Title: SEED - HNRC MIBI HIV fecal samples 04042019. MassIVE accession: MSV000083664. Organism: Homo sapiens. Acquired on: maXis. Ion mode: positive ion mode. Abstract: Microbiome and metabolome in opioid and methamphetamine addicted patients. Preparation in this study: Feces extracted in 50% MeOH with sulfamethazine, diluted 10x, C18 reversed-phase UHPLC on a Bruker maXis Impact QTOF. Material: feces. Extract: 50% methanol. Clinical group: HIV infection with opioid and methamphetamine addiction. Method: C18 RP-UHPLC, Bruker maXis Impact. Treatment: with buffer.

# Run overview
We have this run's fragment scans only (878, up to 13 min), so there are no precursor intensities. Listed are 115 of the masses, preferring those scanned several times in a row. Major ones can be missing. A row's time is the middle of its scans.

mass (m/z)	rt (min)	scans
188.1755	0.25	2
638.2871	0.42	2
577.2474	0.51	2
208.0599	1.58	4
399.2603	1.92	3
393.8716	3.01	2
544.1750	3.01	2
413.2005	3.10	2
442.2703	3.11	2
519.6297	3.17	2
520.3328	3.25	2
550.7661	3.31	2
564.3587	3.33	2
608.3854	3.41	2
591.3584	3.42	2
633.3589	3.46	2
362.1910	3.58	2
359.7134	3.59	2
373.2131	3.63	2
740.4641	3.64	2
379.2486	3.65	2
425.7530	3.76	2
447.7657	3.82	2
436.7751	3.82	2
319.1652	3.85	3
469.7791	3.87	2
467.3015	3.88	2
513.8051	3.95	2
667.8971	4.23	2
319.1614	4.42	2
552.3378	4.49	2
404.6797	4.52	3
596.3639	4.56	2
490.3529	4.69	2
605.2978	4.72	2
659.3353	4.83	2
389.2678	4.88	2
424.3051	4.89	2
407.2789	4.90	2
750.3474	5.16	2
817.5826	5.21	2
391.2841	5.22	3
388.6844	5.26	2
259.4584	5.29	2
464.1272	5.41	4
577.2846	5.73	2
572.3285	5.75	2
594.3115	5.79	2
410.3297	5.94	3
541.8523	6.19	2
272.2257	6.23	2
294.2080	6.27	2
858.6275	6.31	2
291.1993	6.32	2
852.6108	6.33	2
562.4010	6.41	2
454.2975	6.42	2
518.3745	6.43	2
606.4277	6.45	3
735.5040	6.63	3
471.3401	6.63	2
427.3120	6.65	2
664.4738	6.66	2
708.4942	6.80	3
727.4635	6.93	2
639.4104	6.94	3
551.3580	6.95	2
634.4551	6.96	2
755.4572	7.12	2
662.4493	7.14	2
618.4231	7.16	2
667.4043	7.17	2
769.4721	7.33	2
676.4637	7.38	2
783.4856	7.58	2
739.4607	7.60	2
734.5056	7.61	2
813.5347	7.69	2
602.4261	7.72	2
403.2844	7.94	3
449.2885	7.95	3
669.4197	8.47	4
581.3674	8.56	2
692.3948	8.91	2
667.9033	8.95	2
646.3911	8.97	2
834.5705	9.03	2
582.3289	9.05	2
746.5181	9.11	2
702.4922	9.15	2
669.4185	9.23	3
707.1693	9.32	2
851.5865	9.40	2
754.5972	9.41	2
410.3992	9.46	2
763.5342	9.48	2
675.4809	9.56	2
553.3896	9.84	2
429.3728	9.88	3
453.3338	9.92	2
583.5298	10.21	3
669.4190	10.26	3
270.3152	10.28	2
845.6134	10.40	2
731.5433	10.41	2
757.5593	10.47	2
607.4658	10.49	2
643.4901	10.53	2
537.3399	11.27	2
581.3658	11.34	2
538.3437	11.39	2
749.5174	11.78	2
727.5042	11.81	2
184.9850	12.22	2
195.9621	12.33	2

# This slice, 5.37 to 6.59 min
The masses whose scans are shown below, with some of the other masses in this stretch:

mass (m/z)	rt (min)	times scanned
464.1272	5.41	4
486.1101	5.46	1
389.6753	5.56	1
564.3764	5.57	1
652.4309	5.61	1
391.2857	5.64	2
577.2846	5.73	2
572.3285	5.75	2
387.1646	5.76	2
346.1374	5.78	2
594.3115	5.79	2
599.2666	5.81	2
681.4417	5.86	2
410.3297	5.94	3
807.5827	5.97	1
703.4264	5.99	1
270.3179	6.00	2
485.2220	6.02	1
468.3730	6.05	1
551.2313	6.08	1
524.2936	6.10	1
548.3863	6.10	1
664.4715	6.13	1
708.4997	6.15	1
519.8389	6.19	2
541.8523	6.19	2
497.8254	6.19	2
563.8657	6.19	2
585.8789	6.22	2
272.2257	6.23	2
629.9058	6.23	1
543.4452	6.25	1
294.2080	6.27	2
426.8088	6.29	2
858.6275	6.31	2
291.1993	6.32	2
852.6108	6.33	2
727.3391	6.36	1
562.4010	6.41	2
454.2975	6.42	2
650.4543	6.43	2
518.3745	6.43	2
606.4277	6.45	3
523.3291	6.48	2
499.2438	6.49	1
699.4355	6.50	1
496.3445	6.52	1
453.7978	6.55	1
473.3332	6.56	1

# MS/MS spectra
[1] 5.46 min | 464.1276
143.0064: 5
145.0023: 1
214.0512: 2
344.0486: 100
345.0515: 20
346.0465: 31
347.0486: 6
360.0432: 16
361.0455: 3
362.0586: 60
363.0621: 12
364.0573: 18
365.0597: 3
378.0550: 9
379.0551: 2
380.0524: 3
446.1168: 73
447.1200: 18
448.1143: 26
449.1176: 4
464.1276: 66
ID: Likely formula C23H23ClFNO6 ([M+H]+, ion C23H24ClFNO6+). Confidence 0.98. Class: Quinolines and derivatives.
Chance of each structure for C23H23ClFNO6 [M+H]+:
0.18 COc1cc2c(cc1Cc1cccc(Cl)c1F)c(=O)c(C(=O)O)cn2C(CO)C(C)CO (in silico)
0.03 COc1cc(Cc2cccc(Cl)c2F)c2c(c1)N(C(CO)C(C)C)C(=O)C(C(=O)O)C2=O
0.79 other
Assigned peaks:
m/z 143.0064 C7H5ClF+
m/z 360.0432 C18H12ClFNO4+ loss of C5H12O2
m/z 364.0573 C17H15ClNO6+ loss of C6H9F
m/z 378.0550 C18H14ClFNO5+ loss of C5H10O
m/z 446.1168 C23H22ClFNO5+ loss of H2O
m/z 464.1276 precursor

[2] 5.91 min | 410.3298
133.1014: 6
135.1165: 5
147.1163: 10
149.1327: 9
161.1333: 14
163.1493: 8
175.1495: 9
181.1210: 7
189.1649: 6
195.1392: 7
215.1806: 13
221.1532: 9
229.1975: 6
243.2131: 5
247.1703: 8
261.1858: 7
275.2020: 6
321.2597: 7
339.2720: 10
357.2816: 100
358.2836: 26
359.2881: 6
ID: The ion is C24H44NO4+.

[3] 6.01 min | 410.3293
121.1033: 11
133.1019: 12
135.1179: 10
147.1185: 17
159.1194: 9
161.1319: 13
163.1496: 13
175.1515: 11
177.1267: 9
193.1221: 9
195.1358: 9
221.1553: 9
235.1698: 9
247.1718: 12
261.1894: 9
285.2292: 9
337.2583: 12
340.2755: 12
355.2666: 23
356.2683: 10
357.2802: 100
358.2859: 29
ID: Ion formula probably C24H44NO4+. Confidence 0.84. Class: Steroids and steroid derivatives.
Assigned peaks:
m/z 133.1019 C10H13+
m/z 161.1319 C12H17+
m/z 177.1267 C12H17O+
m/z 193.1221 C12H17O2+
m/z 235.1698 C15H23O2+ loss of C9H21NO2
m/z 337.2583 C20H35NO3+•
m/z 340.2755 C24H36O+•
m/z 357.2802 C24H37O2+ loss of 2 H2O + NH3

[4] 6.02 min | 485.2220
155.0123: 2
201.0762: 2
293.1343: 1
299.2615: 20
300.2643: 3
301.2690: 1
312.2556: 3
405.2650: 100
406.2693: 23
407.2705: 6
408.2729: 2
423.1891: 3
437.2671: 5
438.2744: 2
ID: Ion formula probably C22H38NaO8S+. A better scan would help confirm this.

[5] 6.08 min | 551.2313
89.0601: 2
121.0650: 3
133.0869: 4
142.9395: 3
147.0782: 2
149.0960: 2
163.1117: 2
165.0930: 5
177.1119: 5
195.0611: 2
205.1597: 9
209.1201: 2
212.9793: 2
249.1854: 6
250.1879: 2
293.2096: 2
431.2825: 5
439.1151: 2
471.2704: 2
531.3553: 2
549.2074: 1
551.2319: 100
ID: Fragments with one fitting formula: 89.0601 C4H9O2+.

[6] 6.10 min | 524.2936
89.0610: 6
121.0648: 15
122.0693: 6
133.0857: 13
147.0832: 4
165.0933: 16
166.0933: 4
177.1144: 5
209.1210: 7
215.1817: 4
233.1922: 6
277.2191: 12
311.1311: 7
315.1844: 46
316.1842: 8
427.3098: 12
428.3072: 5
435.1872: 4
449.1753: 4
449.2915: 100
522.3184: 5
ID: Ion formula probably C24H46NO9S+. Confidence 0.90.
Assigned peaks:
m/z 121.0648 C8H9O+
m/z 133.0857 C6H13O3+
m/z 165.0933 C7H17O2S+
m/z 209.1210 C9H21O3S+
m/z 233.1922 C13H29OS+
m/z 277.2191 C15H33O2S+
m/z 311.1311 C12H23O9+
m/z 449.2915 C23H45O6S+ loss of CHNO3

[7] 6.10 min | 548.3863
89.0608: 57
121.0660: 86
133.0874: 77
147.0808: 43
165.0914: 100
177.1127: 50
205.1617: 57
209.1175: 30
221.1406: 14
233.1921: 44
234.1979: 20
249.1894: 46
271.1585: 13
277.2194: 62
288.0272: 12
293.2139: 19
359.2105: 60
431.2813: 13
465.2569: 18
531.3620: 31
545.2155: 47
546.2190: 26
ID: Neutral losses: NH3 to 531.3620.

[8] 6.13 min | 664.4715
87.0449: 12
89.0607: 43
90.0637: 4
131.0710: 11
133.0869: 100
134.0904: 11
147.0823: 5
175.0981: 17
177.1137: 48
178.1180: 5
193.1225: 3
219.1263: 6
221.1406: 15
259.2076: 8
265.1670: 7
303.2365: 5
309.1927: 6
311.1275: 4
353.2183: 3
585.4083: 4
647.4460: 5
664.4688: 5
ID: Fragments with one fitting formula: 89.0607 C4H9O2+, 87.0449 C4H7O2+.

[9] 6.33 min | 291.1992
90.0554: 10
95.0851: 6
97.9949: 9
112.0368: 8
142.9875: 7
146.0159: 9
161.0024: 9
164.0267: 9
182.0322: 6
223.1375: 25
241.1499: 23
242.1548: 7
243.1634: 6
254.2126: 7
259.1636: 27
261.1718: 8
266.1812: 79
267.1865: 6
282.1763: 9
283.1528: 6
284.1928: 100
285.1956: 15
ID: Neutral losses: C5H8 to 223.1375. Fragments with one fitting formula: 90.0554 C3H8NO2+.

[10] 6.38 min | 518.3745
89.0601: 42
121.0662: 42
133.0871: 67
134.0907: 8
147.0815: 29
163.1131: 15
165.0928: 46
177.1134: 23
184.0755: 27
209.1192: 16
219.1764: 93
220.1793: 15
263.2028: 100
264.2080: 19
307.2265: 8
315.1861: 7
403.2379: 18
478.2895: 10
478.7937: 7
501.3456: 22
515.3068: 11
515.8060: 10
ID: Neutral losses: NH3 to 501.3456. Fragments with one fitting formula: 89.0601 C4H9O2+.

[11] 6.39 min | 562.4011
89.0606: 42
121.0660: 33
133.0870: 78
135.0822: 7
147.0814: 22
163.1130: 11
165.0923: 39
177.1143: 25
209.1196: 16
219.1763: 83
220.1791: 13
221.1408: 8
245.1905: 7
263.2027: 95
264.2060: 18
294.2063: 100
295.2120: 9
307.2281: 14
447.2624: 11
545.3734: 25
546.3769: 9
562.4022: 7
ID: Neutral losses: NH3 to 545.3734. Fragments with one fitting formula: 89.0606 C4H9O2+.

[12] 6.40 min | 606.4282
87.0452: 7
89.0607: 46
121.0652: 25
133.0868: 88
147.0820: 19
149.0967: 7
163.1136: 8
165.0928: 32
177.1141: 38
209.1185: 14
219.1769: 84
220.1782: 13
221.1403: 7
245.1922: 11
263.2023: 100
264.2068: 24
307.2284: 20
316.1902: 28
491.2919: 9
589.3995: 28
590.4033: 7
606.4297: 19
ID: Neutral losses: NH3 to 589.3995. Fragments with one fitting formula: 149.0967 C10H13O+, 121.0652 C8H9O+, 89.0607 C4H9O2+, 87.0452 C4H7O2+.

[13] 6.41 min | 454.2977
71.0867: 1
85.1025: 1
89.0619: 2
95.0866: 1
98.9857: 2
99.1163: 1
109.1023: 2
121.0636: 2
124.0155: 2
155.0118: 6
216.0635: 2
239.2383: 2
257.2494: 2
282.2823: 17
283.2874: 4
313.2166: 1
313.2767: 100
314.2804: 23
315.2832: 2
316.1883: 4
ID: Candidate ion formulas, none certain: C28H40NO4+, score 0.10. Neutral losses: C2H8NO4P to 313.2767.

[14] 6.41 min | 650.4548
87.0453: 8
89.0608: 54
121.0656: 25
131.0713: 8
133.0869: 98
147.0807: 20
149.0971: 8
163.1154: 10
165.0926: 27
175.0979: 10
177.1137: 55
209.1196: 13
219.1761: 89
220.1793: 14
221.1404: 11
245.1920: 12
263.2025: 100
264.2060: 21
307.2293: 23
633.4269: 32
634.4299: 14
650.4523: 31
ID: Neutral losses: NH3 to 633.4269. Fragments with one fitting formula: 149.0971 C10H13O+, 121.0656 C8H9O+, 89.0608 C4H9O2+.

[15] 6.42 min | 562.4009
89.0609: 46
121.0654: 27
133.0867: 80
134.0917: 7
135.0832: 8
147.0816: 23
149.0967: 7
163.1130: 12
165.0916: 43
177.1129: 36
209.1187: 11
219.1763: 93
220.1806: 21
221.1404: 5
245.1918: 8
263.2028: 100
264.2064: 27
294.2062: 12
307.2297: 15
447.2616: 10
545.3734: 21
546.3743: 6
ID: Neutral losses: NH3 to 545.3734. Fragments with one fitting formula: 149.0967 C10H13O+, 121.0654 C8H9O+.

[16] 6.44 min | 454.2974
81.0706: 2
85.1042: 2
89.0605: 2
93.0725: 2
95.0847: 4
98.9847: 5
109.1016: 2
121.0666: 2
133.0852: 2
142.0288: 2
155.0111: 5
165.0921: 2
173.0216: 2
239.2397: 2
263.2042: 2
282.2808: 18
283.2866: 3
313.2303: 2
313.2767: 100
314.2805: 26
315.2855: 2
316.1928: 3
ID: Probably LPE 16:0, C21H44NO7P, as [M+H]+.

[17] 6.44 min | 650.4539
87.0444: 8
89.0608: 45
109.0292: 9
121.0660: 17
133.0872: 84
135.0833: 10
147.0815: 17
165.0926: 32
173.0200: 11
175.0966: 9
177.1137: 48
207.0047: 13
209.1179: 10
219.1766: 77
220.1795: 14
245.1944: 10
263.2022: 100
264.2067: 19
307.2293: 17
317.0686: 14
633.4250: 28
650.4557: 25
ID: Neutral losses: NH3 to 633.4250. Fragments with one fitting formula: 109.0292 C6H5O2+, 89.0608 C4H9O2+, 87.0444 C4H7O2+.

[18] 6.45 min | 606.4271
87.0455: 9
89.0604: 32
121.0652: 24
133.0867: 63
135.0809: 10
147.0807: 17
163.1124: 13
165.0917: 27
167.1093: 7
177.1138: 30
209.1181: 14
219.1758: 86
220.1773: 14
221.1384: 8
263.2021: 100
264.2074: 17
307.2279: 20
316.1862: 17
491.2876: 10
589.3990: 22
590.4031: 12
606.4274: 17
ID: Neutral losses: NH3 to 589.3990. Fragments with one fitting formula: 163.1124 C11H15O+, 135.0809 C9H11O+, 121.0652 C8H9O+, 89.0604 C4H9O2+.

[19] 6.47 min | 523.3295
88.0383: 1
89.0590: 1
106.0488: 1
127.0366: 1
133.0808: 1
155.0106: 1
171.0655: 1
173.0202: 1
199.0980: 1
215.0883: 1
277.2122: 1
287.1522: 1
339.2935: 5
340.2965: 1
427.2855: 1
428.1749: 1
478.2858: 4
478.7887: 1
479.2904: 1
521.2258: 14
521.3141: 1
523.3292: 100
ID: Fragments with one fitting formula: 106.0488 C3H8NO3+, 89.0590 C4H9O2+.

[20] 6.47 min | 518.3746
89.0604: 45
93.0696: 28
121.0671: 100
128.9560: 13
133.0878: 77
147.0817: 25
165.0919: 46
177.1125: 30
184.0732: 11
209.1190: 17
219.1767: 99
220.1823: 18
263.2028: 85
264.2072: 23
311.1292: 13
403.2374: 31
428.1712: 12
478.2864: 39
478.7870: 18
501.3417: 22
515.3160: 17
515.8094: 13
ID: Fragments with one fitting formula: 165.0919 C10H13O2+, 93.0696 C7H9+, 89.0604 C4H9O2+.

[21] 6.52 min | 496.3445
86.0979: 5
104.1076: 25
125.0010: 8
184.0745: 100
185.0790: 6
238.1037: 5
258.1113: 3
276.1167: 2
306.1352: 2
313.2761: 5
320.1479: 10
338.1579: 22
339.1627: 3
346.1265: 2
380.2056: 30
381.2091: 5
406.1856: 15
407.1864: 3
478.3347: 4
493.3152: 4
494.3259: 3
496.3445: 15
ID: Candidate ion formulas, none certain: C24H50NO9+, score 0.40. Fragments with one fitting formula: 104.1076 C5H14NO+.

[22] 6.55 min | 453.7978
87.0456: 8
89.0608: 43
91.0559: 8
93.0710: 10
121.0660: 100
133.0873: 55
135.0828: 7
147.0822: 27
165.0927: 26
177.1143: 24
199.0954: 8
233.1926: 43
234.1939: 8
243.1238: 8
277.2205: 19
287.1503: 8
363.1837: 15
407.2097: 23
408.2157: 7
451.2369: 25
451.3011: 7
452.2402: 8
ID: Fragments with one fitting formula: 89.0608 C4H9O2+.

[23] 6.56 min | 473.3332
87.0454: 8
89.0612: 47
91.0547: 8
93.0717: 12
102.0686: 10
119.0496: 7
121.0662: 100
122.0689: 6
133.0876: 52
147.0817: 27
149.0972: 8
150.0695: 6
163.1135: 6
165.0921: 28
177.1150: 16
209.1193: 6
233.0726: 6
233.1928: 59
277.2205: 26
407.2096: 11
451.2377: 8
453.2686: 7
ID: Fragments with one fitting formula: 91.0547 C7H7+.

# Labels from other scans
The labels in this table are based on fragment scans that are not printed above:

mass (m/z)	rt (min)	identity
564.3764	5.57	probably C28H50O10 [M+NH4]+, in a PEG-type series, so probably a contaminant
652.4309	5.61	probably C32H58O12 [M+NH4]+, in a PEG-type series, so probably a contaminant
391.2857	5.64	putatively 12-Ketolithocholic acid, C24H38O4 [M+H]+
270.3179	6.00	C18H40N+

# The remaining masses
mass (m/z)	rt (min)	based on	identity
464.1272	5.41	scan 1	probably C23H23ClFNO6 [M+H]+
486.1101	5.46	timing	probably [M+Na]+ of the molecule that gives 464.1272 (C23H23ClFNO6)
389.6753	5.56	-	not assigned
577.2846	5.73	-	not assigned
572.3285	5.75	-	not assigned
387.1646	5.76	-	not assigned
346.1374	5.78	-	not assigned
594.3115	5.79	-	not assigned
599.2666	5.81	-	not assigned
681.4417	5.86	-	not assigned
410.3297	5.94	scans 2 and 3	probably C24H44NO4+
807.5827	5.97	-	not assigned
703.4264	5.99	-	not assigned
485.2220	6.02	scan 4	tentatively C22H38NaO8S+
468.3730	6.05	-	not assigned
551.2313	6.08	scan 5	not assigned
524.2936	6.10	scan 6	tentatively C24H46NO9S+
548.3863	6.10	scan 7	not assigned
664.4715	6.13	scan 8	not assigned
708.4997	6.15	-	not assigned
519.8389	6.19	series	probably a PEG-type polymer or detergent, in a series 44.026 Da apart in neutral mass
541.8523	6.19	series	probably a PEG-type polymer or detergent, in a series 44.026 Da apart in neutral mass
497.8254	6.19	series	probably a PEG-type polymer or detergent, in a series 44.026 Da apart in neutral mass
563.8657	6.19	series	probably a PEG-type polymer or detergent, in a series 44.026 Da apart in neutral mass
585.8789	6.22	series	probably a PEG-type polymer or detergent, in a series 44.026 Da apart in neutral mass
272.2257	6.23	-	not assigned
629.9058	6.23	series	probably a PEG-type polymer or detergent, in a series 44.026 Da apart in neutral mass
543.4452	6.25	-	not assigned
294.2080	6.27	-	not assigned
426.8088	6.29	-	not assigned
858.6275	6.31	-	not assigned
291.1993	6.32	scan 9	not assigned
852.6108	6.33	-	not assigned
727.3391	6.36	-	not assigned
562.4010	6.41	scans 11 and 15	not assigned
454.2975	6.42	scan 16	likely LPE 16:0, C21H44NO7P [M+H]+
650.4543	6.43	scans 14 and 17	not assigned
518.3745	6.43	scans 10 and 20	not assigned
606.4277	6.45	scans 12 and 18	not assigned
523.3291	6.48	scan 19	not assigned
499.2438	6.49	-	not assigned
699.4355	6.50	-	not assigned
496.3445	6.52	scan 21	not assigned
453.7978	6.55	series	probably a PEG-type polymer or detergent, in a series 44.026 Da apart in neutral mass
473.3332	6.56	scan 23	not assigned

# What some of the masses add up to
- At 5.41 min, 2 masses probably come from one molecule, C23H23ClFNO6: 464.1272 [M+H]+ and 486.1101 [M+Na]+.